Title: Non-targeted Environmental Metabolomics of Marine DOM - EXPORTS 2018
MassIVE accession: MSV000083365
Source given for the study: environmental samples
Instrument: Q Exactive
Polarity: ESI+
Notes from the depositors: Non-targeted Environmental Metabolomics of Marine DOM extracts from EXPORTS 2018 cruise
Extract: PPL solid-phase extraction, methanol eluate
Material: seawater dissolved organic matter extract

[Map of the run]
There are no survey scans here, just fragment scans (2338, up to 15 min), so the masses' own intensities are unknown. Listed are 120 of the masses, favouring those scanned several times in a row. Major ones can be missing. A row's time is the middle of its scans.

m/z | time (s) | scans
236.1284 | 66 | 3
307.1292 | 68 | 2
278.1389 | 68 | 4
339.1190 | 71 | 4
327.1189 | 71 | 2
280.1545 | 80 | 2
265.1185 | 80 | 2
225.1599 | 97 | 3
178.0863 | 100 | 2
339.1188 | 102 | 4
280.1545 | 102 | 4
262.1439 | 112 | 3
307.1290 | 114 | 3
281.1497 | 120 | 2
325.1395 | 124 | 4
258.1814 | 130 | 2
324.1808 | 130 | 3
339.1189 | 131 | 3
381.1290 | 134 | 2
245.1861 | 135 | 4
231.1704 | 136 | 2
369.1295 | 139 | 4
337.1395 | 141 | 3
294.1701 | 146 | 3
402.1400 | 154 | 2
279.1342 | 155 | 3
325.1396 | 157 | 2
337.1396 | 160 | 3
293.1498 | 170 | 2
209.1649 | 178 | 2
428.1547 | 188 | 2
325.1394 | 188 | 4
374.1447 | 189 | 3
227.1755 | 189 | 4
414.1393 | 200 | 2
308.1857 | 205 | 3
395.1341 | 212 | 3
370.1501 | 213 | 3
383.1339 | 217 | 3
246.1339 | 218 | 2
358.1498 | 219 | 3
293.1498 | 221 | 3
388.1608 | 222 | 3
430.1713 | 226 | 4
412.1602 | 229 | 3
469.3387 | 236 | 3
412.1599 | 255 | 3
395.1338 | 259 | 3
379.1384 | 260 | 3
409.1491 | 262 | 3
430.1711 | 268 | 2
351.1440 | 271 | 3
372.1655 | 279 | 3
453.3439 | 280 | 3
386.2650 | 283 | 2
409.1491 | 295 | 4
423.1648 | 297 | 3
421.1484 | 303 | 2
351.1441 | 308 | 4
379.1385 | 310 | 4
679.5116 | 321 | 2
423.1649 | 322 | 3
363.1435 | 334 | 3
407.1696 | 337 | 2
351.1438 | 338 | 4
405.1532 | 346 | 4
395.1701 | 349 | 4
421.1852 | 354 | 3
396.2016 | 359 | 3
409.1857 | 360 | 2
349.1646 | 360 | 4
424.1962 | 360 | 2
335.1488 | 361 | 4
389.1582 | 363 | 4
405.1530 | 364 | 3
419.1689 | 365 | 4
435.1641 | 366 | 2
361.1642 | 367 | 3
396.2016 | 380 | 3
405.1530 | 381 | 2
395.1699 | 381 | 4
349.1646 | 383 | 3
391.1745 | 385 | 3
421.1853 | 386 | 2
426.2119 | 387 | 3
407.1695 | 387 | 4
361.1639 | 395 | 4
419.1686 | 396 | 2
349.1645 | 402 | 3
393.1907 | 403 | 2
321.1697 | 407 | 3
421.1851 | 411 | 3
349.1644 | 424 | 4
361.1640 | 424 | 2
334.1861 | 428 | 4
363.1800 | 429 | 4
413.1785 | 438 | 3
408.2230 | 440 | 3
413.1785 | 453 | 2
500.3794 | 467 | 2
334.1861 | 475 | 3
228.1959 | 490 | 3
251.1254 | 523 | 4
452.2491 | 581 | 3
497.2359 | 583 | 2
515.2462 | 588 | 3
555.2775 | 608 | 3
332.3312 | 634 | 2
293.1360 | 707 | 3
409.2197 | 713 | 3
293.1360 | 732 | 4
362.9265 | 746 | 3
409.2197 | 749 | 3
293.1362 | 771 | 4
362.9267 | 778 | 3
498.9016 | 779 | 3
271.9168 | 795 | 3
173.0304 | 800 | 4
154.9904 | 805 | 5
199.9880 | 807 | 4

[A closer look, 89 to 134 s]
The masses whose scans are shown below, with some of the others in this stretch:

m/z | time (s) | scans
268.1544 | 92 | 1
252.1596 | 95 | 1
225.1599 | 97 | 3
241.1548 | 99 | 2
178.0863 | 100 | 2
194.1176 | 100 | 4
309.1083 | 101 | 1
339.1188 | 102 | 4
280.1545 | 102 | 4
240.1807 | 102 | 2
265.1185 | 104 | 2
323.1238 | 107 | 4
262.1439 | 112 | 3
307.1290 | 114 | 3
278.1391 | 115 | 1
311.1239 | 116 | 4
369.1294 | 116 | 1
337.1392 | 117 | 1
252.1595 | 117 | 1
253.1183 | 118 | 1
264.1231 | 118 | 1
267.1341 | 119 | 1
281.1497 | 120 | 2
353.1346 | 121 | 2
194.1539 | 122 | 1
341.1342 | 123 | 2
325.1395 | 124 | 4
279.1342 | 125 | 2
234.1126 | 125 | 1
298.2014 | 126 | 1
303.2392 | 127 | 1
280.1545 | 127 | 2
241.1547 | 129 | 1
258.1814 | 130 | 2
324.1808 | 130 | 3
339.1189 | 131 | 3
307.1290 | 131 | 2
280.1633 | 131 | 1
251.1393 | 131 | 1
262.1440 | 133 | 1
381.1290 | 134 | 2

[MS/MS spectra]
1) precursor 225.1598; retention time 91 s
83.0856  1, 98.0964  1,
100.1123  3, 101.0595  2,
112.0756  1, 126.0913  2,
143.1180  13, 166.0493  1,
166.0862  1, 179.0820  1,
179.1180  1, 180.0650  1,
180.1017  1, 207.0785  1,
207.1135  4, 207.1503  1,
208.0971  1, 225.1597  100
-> Likely formula C12H20N2O2 ([M+H]+, ion C12H21N2O2+). Estimated probability 0.72.
Peaks: m/z 225.1597 C12H21N2O2+ (precursor) | m/z 207.1503 C12H19N2O+ (loss of H2O) | m/z 180.1017 C10H14NO2+ (loss of C2H7N) | m/z 179.1180 C10H15N2O+ (loss of C2H6O) | m/z 166.0862 C9H12NO2+ (loss of C3H9N) | m/z 143.1180 C7H15N2O+ (loss of C5H6O) | m/z 126.0913 C7H12NO+ (loss of C5H9NO) | m/z 112.0756 C6H10NO+ | m/z 101.0595 C5H9O2+ | m/z 100.1123 C6H14N+ | m/z 98.0964 C6H12N+ | m/z 83.0856 C6H11+

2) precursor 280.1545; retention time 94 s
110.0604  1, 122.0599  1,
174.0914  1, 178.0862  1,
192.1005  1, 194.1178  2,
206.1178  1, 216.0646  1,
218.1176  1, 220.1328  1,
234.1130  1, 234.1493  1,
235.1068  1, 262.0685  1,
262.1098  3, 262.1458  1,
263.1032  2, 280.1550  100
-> Ion formula C15H22NO4+; adduct and structure open.

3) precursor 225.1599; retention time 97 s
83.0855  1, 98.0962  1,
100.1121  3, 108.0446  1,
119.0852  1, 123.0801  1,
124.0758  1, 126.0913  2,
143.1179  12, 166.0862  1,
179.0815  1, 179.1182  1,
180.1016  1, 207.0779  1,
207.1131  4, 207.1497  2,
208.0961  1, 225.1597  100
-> Likely formula C12H20N2O2 ([M+H]+, ion C12H21N2O2+). Estimated probability 0.74.
Peaks: m/z 225.1597 C12H21N2O2+ (precursor) | m/z 207.1497 C12H19N2O+ (loss of H2O) | m/z 180.1016 C10H14NO2+ (loss of C2H7N) | m/z 179.1182 C10H15N2O+ (loss of C2H6O) | m/z 166.0862 C9H12NO2+ (loss of C3H9N) | m/z 143.1179 C7H15N2O+ (loss of C5H6O) | m/z 126.0913 C7H12NO+ (loss of C5H9NO) | m/z 124.0758 C7H10NO+ | m/z 119.0852 C9H11+ | m/z 108.0446 C6H6NO+ | m/z 100.1121 C6H14N+ | m/z 98.0962 C6H12N+ | m/z 83.0855 C6H11+

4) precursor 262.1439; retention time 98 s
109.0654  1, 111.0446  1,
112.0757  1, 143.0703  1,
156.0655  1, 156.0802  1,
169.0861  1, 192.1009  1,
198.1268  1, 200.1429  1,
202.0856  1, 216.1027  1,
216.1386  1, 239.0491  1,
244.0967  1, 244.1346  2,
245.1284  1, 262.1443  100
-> Ion formula C15H20NO3+; adduct and structure open. Estimated probability 0.98.
Ranked candidates for C15H19NO3 [M+H]+: CC1=C2CC34OC3(C)CC3NC34C(C)CC2OC1=O, p=19% | O=CC1=CN2C(c3ccoc3)CCC(CO)C2CC1, p=3% | not listed, p=78%
Peaks: m/z 262.1443 C15H20NO3+ (precursor) | m/z 216.1386 C14H18NO+ (loss of CH2O2) | m/z 216.1027 C13H14NO2+ (loss of C2H6O) | m/z 202.0856 C12H12NO2+ (loss of C3H8O) | m/z 200.1429 C14H18N+ (loss of CH2O3) | m/z 198.1268 C14H16N+ (loss of CH2O2 + H2O) | m/z 169.0861 C9H13O3+ (loss of C6H7N) | m/z 156.0802 C11H10N+ | m/z 156.0655 C7H10NO3+ | m/z 143.0703 C7H11O3+ | m/z 112.0757 C6H10NO+ | m/z 111.0446 C6H7O2+ | m/z 109.0654 C7H9O+

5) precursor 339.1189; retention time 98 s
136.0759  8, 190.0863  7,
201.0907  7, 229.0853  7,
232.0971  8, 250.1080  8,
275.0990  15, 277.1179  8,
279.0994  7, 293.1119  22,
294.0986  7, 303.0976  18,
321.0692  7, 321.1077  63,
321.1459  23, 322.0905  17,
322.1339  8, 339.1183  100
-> Likely formula C15H18N2O7 ([M+H]+, ion C15H19N2O7+). Estimated probability 0.85.
Peaks: m/z 339.1183 C15H19N2O7+ (precursor) | m/z 321.1077 C15H17N2O6+ (loss of H2O) | m/z 303.0976 C15H15N2O5+ (loss of 2 H2O) | m/z 277.1179 C14H17N2O4+ (loss of CH2O3) | m/z 250.1080 C13H16NO4+ (loss of C2H3NO3) | m/z 232.0971 C13H14NO3+ | m/z 229.0853 C14H13O3+ | m/z 201.0907 C13H13O2+ | m/z 190.0863 C11H12NO2+ | m/z 136.0759 C8H10NO+

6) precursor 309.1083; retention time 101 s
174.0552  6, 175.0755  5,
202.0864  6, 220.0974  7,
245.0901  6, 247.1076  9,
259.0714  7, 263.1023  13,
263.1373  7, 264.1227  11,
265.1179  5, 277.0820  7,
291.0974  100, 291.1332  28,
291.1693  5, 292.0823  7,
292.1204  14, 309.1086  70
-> Ion formula C14H17N2O6+; adduct and structure open. Estimated probability 1.00.
Peaks: m/z 309.1086 C14H17N2O6+ (precursor) | m/z 292.0823 C14H14NO6+ (loss of NH3) | m/z 291.0974 C14H15N2O5+ (loss of H2O) | m/z 277.0820 C13H13N2O5+ (loss of CH4O) | m/z 265.1179 C13H17N2O4+ (loss of CO2) | m/z 263.1023 C13H15N2O4+ (loss of CH2O2) | m/z 259.0714 C13H11N2O4+ | m/z 247.1076 C13H15N2O3+ (loss of CH2O3) | m/z 220.0974 C12H14NO3+ (loss of C2H3NO3) | m/z 202.0864 C12H12NO2+ | m/z 175.0755 C11H11O2+ | m/z 174.0552 C10H8NO2+

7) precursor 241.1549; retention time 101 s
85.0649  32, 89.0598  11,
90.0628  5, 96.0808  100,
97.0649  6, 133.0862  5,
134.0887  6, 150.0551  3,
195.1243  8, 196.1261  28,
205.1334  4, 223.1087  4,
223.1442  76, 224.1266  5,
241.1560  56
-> Ion formula C12H21N2O3+; adduct and structure open. Estimated probability 0.98.
Peaks: m/z 241.1560 C12H21N2O3+ (precursor) | m/z 223.1442 C12H19N2O2+ (loss of H2O) | m/z 97.0649 C6H9O+ | m/z 96.0808 C6H10N+ | m/z 85.0649 C5H9O+

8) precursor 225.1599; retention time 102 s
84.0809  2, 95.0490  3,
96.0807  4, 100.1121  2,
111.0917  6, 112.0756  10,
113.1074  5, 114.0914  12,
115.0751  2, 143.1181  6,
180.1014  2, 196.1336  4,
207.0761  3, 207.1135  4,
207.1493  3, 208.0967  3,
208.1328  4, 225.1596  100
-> Best ion formula, uncertain: C12H21N2O2+. Estimated probability 0.84.
Peaks: m/z 225.1596 C12H21N2O2+ (precursor) | m/z 208.1328 C12H18NO2+ (loss of NH3) | m/z 207.1493 C12H19N2O+ (loss of H2O) | m/z 196.1336 C11H18NO2+ (loss of CH3N) | m/z 180.1014 C10H14NO2+ (loss of C2H7N) | m/z 143.1181 C7H15N2O+ (loss of C5H6O) | m/z 115.0751 C6H11O2+ | m/z 114.0914 C6H12NO+ | m/z 113.1074 C6H13N2+ | m/z 112.0756 C6H10NO+ | m/z 111.0917 C6H11N2+ | m/z 100.1121 C6H14N+ | m/z 96.0807 C6H10N+ | m/z 95.0490 C6H7O+ | m/z 84.0809 C5H10N+

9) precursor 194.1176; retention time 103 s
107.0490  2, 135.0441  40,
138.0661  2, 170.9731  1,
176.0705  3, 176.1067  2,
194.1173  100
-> Ion formula C11H16NO2+; adduct and structure open. Estimated probability 1.00.
Peaks: m/z 194.1173 C11H16NO2+ (precursor) | m/z 176.1067 C11H14NO+ (loss of H2O) | m/z 135.0441 C8H7O2+ (loss of C3H9N) | m/z 107.0490 C7H7O+ (loss of C4H9NO)

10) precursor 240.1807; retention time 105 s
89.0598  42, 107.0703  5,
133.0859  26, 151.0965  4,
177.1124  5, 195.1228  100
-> Likely 3,6,9,12-Tetraoxatetradecan-1-ol, CCOCCOCCOCCOCCO (C10H22O5, [M+NH4]+). Estimated probability 0.73. Likely class: Organooxygen compounds.
Ranked candidates for C10H22O5 [M+NH4]+: 3,6,9,12-Tetraoxatetradecan-1-ol, CCOCCOCCOCCOCCO, p=73% | not listed, p=27%
Peaks: m/z 195.1228 C8H19O5+ (loss of C2H7N) | m/z 177.1124 C8H17O4+ | m/z 151.0965 C6H15O4+ (*OCCOCCOCCO) | m/z 107.0703 C4H11O3+ (*OCCOCCO) | m/z 89.0598 C4H9O2+

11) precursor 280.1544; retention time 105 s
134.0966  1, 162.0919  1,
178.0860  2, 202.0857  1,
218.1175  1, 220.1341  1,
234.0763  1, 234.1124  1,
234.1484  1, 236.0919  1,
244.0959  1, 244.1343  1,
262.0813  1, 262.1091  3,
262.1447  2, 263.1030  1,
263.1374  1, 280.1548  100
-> Ion formula C15H22NO4+; adduct and structure open. Estimated probability 0.99.
Peaks: m/z 280.1548 C15H22NO4+ (precursor) | m/z 262.1447 C15H20NO3+ (loss of H2O) | m/z 244.1343 C15H18NO2+ (loss of 2 H2O) | m/z 236.0919 C12H14NO4+ (loss of C3H8) | m/z 234.1484 C14H20NO2+ (loss of CH2O2) | m/z 234.1124 C13H16NO3+ (loss of C2H6O) | m/z 220.1341 C13H18NO2+ (loss of C2H4O2) | m/z 218.1175 C13H16NO2+ (loss of C2H6O2) | m/z 202.0857 C12H12NO2+ | m/z 178.0860 C10H12NO2+ | m/z 162.0919 C10H12NO+ | m/z 134.0966 C9H12N+

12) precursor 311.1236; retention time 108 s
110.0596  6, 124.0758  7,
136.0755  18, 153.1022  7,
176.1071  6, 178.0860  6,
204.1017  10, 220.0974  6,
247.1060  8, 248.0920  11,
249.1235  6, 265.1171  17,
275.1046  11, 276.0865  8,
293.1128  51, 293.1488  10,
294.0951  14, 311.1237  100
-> Ion formula C14H19N2O6+; adduct and structure open. Estimated probability 1.00.
Peaks: m/z 311.1237 C14H19N2O6+ (precursor) | m/z 293.1128 C14H17N2O5+ (loss of H2O) | m/z 276.0865 C14H14NO5+ (loss of H2O + NH3) | m/z 249.1235 C13H17N2O3+ (loss of CH2O3) | m/z 248.0920 C13H14NO4+ (loss of CH5NO2) | m/z 220.0974 C12H14NO3+ (loss of C2H5NO3) | m/z 204.1017 C12H14NO2+ | m/z 178.0860 C10H12NO2+ | m/z 176.1071 C11H14NO+ | m/z 153.1022 C8H13N2O+ | m/z 136.0755 C8H10NO+ | m/z 124.0758 C7H10NO+ | m/z 110.0596 C6H8NO+

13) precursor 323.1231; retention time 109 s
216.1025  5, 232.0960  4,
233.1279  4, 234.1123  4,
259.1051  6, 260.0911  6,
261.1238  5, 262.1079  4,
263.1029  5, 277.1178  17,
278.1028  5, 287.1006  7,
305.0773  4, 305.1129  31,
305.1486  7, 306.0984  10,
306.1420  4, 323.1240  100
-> Ion formula C15H19N2O6+; adduct and structure open. Estimated probability 0.99.
Peaks: m/z 323.1240 C15H19N2O6+ (precursor) | m/z 306.0984 C15H16NO6+ (loss of NH3) | m/z 305.1129 C15H17N2O5+ (loss of H2O) | m/z 278.1028 C14H16NO5+ (loss of CH3NO) | m/z 277.1178 C14H17N2O4+ (loss of CH2O2) | m/z 263.1029 C13H15N2O4+ (loss of C2H4O2) | m/z 262.1079 C14H16NO4+ (loss of CH3NO2) | m/z 261.1238 C14H17N2O3+ (loss of CH2O3) | m/z 260.0911 C14H14NO4+ (loss of CH5NO2) | m/z 259.1051 C11H17NO6+• | m/z 234.1123 C13H16NO3+ (loss of C2H3NO3) | m/z 233.1279 C13H17N2O2+ (loss of C2H2O4) | m/z 232.0960 C13H14NO3+ (loss of C2H5NO3) | m/z 216.1025 C13H14NO2+

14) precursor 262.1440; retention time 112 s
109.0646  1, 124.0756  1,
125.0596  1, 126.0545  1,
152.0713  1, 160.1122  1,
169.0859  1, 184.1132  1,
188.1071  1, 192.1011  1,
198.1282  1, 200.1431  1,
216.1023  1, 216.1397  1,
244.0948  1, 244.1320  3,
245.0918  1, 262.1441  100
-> Best ion formula, uncertain: C15H20NO3+. Estimated probability 0.78.
Peaks: m/z 262.1441 C15H20NO3+ (precursor) | m/z 216.1023 C13H14NO2+ (loss of C2H6O) | m/z 200.1431 C14H18N+ (loss of CH2O3) | m/z 198.1282 C14H16N+ (loss of CH2O2 + H2O) | m/z 192.1011 C11H14NO2+ (loss of C4H6O) | m/z 188.1071 C12H14NO+ (loss of C3H6O2) | m/z 169.0859 C9H13O3+ (loss of C6H7N) | m/z 160.1122 C11H14N+ | m/z 152.0713 C8H10NO2+ | m/z 126.0545 C6H8NO2+ | m/z 125.0596 C7H9O2+ | m/z 124.0756 C7H10NO+ | m/z 109.0646 C7H9O+

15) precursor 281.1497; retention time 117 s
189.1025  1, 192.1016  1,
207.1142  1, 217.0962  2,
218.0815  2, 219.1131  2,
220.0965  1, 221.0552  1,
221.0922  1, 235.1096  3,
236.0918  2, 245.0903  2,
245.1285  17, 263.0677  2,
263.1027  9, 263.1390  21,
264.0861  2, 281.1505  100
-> Ion formula C14H21N2O4+; adduct and structure open. Estimated probability 0.99.
Ranked candidates for C14H20N2O4 [M+H]+: NCCCC(NC(Cc1ccccc1)C(=O)O)C(=O)O, p=15% | 2,5-bis(propylamino)terephthalic acid, CCCNc1cc(C(=O)O)c(NCCC)cc1C(=O)O, p=9% | not listed, p=76%
Peaks: m/z 281.1505 C14H21N2O4+ (precursor) | m/z 263.1390 C14H19N2O3+ (loss of H2O) | m/z 245.1285 C14H17N2O2+ (loss of 2 H2O) | m/z 236.0918 C12H14NO4+ (loss of C2H7N) | m/z 221.0922 C11H13N2O3+ (loss of C3H8O) | m/z 220.0965 C12H14NO3+ (loss of C2H7NO) | m/z 219.1131 C12H15N2O2+ (loss of C2H6O2) | m/z 218.0815 C12H12NO3+ | m/z 192.1016 C11H14NO2+ (loss of C3H7NO2) | m/z 189.1025 C11H13N2O+ (loss of C3H8O3)

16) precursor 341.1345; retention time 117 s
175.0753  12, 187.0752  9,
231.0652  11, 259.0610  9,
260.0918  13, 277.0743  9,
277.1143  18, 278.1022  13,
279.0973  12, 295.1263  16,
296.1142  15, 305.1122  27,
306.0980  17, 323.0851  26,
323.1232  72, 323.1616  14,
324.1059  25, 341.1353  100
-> Likely formula C15H20N2O7 ([M+H]+, ion C15H21N2O7+). Estimated probability 0.82. Likely class: Carboxylic acids and derivatives.
Peaks: m/z 341.1353 C15H21N2O7+ (precursor) | m/z 323.1232 C15H19N2O6+ (loss of H2O) | m/z 306.0980 C15H16NO6+ (loss of H2O + NH3) | m/z 305.1122 C15H17N2O5+ (loss of 2 H2O) | m/z 296.1142 C14H18NO6+ (loss of CH3NO) | m/z 279.0973 C13H15N2O5+ (loss of C2H6O2) | m/z 278.1022 C14H16NO5+ (loss of CH5NO2) | m/z 260.0918 C14H14NO4+ | m/z 259.0610 C14H11O5+ | m/z 231.0652 C13H11O4+ | m/z 187.0752 C12H11O2+ | m/z 175.0753 C11H11O2+

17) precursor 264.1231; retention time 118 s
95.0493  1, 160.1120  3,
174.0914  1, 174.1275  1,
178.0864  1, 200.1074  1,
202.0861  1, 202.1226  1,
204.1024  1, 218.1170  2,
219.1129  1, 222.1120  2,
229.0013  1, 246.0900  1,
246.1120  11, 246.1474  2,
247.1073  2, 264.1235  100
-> Likely formula C14H17NO4 ([M+H]+, ion C14H18NO4+). Estimated probability 0.72.
Peaks: m/z 264.1235 C14H18NO4+ (precursor) | m/z 246.1120 C14H16NO3+ (loss of H2O) | m/z 222.1120 C12H16NO3+ (loss of C2H2O) | m/z 218.1170 C13H16NO2+ (loss of CH2O2) | m/z 204.1024 C12H14NO2+ (loss of C2H4O2) | m/z 202.1226 C13H16NO+ (loss of CH2O3) | m/z 202.0861 C12H12NO2+ (loss of C2H6O2) | m/z 200.1074 C13H14NO+ (loss of CH2O2 + H2O) | m/z 178.0864 C10H12NO2+ (loss of C4H6O2) | m/z 174.1275 C12H16N+ (loss of C2H2O4) | m/z 174.0914 C11H12NO+ (loss of C3H6O3) | m/z 160.1120 C11H14N+ | m/z 95.0493 C6H7O+

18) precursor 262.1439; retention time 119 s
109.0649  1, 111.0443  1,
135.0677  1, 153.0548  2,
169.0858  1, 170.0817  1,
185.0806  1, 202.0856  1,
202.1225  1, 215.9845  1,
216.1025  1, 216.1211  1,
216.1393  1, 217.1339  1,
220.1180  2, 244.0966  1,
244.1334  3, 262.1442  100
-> Ion formula C15H20NO3+; adduct and structure open. Estimated probability 1.00.
Peaks: m/z 262.1442 C15H20NO3+ (precursor) | m/z 244.1334 C15H18NO2+ (loss of H2O) | m/z 216.1393 C14H18NO+ (loss of CH2O2) | m/z 216.1025 C13H14NO2+ (loss of C2H6O) | m/z 202.1225 C13H16NO+ (loss of C2H4O2) | m/z 202.0856 C12H12NO2+ (loss of C3H8O) | m/z 170.0817 C8H12NO3+ (loss of C7H8) | m/z 169.0858 C9H13O3+ (loss of C6H7N) | m/z 153.0548 C8H9O3+ | m/z 135.0677 C8H9NO+• | m/z 111.0443 C6H7O2+ | m/z 109.0649 C7H9O+

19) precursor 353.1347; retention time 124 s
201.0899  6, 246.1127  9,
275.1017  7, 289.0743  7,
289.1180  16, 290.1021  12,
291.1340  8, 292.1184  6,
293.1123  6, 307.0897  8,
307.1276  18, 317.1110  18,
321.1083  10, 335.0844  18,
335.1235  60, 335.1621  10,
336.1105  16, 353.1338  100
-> Best ion formula, uncertain: C16H21N2O7+. Estimated probability 0.75.
Peaks: m/z 353.1338 C16H21N2O7+ (precursor) | m/z 335.1235 C16H19N2O6+ (loss of H2O) | m/z 321.1083 C15H17N2O6+ (loss of CH4O) | m/z 293.1123 C14H17N2O5+ (loss of C2H4O2) | m/z 292.1184 C15H18NO5+ (loss of CH3NO2) | m/z 291.1340 C15H19N2O4+ (loss of CH2O3) | m/z 290.1021 C15H16NO5+ (loss of CH5NO2) | m/z 289.1180 C15H17N2O4+ (loss of CH2O2 + H2O) | m/z 246.1127 C14H16NO3+

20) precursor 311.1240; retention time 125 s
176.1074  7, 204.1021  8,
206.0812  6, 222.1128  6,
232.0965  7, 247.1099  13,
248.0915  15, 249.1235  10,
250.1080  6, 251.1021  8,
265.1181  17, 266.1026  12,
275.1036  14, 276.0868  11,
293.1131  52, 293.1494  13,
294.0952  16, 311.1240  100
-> [M+H]+ of C14H18N2O6; a weak lead is NC(=O)CCC(NC(Cc1ccc(O)cc1)C(=O)O)C(=O)O or something close to it. Estimated probability 0.54. Likely class: Carboxylic acids and derivatives.
Ranked candidates for C14H18N2O6 [M+H]+: NC(=O)CCC(NC(Cc1ccc(O)cc1)C(=O)O)C(=O)O, p=14% | not listed, p=86%
Peaks: m/z 311.1240 C14H19N2O6+ (precursor) | m/z 293.1131 C14H17N2O5+ (loss of H2O) | m/z 276.0868 C14H14NO5+ (loss of H2O + NH3) | m/z 275.1036 C14H15N2O4+ (loss of 2 H2O) | m/z 266.1026 C13H16NO5+ (loss of CH3NO) | m/z 265.1181 C13H17N2O4+ (loss of CH2O2) | m/z 251.1021 C12H15N2O4+ (loss of C2H4O2) | m/z 250.1080 C13H16NO4+ (loss of CH3NO2) | m/z 249.1235 C13H17N2O3+ (loss of CH2O3) | m/z 248.0915 C13H14NO4+ (loss of CH5NO2) | m/z 232.0965 C13H14NO3+ (loss of CH5NO3) | m/z 222.1128 C12H16NO3+ (loss of C2H3NO3) | m/z 206.0812 C11H12NO3+ | m/z 204.1021 C12H14NO2+ | m/z 176.1074 C11H14NO+

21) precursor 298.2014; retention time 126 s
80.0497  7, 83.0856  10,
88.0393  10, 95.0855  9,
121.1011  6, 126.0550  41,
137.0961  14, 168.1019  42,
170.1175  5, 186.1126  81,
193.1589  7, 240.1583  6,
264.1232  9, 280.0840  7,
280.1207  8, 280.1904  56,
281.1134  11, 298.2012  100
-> Ion formula C16H28NO4+; adduct and structure open. Estimated probability 1.00.
Peaks: m/z 298.2012 C16H28NO4+ (precursor) | m/z 280.1904 C16H26NO3+ (loss of H2O) | m/z 193.1589 C13H21O+ | m/z 186.1126 C9H16NO3+ | m/z 170.1175 C9H16NO2+ | m/z 168.1019 C9H14NO2+ | m/z 137.0961 C9H13O+ | m/z 126.0550 C6H8NO2+ | m/z 121.1011 C9H13+ | m/z 95.0855 C7H11+ | m/z 88.0393 C3H6NO2+ | m/z 83.0856 C6H11+ | m/z 80.0497 C5H6N+

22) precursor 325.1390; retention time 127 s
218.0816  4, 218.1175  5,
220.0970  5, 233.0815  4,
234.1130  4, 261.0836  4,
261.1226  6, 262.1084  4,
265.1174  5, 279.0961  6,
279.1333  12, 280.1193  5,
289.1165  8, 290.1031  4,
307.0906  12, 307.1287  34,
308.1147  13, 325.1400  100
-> Ion formula C15H21N2O6+; adduct and structure open. Estimated probability 0.99.
Peaks: m/z 325.1400 C15H21N2O6+ (precursor) | m/z 307.1287 C15H19N2O5+ (loss of H2O) | m/z 290.1031 C15H16NO5+ (loss of H2O + NH3) | m/z 279.1333 C14H19N2O4+ (loss of CH2O2) | m/z 262.1084 C14H16NO4+ (loss of CH5NO2) | m/z 261.1226 C14H17N2O3+ (loss of CH2O2 + H2O) | m/z 234.1130 C13H16NO3+ (loss of C2H5NO3) | m/z 233.0815 C13H13O4+ (loss of C2H8N2O2) | m/z 220.0970 C12H14NO3+ | m/z 218.1175 C13H16NO2+ | m/z 218.0816 C12H12NO3+

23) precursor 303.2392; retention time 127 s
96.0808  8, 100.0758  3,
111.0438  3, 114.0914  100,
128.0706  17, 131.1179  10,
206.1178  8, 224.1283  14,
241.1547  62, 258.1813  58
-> Candidate ion formulas, none certain: C14H31N4O3+, score 0.45. Mass differences fit C2H7N to 258.1813. By mass alone: 131.1179 C6H15N2O+, 128.0706 C6H10NO2+, 114.0914 C6H12NO+, 96.0808 C6H10N+.

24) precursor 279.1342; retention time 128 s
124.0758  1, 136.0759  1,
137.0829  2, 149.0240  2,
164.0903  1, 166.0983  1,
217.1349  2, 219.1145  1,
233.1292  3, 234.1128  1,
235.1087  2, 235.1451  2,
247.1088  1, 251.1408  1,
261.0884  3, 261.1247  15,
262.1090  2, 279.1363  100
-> Mass differences fit H2O to 261.1247, CO2 to 235.1451, CH2O2 to 233.1292. By mass alone: 136.0759 C8H10NO+, 124.0758 C7H10NO+.

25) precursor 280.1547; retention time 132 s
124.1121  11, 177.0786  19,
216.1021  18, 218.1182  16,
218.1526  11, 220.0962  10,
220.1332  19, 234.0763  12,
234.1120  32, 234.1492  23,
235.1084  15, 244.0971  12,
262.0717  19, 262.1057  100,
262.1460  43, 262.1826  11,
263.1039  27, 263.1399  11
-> Mass differences fit CH2O2 to 234.1492, C2H6O to 234.1120, C2H4O2 to 220.1332. By mass alone: 124.1121 C8H14N+.

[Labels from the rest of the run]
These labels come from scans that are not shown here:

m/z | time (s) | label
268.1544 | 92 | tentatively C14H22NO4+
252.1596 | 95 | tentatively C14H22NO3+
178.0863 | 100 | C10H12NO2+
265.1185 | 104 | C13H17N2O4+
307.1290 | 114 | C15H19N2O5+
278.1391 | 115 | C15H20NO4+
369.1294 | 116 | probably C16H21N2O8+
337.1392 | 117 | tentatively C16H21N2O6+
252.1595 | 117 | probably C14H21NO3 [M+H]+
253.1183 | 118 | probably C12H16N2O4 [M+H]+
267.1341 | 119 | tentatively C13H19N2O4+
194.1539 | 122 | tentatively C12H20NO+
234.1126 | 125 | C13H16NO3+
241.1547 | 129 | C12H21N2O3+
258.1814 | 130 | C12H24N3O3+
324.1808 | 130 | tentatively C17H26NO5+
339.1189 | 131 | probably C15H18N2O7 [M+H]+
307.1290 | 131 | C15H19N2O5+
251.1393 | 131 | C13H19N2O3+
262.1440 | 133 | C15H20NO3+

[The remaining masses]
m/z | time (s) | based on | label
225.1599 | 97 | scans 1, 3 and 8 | probably C12H20N2O2 [M+H]+
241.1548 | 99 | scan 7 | C12H21N2O3+
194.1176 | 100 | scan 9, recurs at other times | C11H16NO2+ (perhaps background, or a peak's tail)
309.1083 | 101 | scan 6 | C14H17N2O6+
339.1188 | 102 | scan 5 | probably C15H18N2O7 [M+H]+
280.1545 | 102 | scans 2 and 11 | probably C15H22NO4+
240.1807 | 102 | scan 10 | likely 3,6,9,12-Tetraoxatetradecan-1-ol, C10H22O5 [M+NH4]+, usually a lab contaminant
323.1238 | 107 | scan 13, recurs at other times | C15H19N2O6+ (perhaps background, or a peak's tail)
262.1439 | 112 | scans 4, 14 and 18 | C15H20NO3+
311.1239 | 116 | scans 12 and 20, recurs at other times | tentatively NC(=O)CCC(NC(Cc1ccc(O)cc1)C(=O)O)C(=O)O or an isomer, C14H18N2O6 [M+H]+ (perhaps background, or a peak's tail)
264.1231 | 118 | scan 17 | probably C14H17NO4 [M+H]+
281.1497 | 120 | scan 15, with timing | probably [M+NH4]+ of the molecule that gives 264.1231 (C14H17NO4)
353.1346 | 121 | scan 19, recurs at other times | tentatively C16H21N2O7+ (perhaps background, or a peak's tail)
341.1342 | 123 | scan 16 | probably C15H20N2O7 [M+H]+
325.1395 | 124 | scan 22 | C15H21N2O6+
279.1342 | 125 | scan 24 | unlabelled
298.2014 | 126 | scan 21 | C16H28NO4+
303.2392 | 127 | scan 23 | unlabelled
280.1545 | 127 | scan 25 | unlabelled
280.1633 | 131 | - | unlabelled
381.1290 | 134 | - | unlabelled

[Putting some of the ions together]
- At 118 s, 2 masses probably come from one molecule, C14H17NO4: 264.1231 [M+H]+ and 281.1497 [M+NH4]+.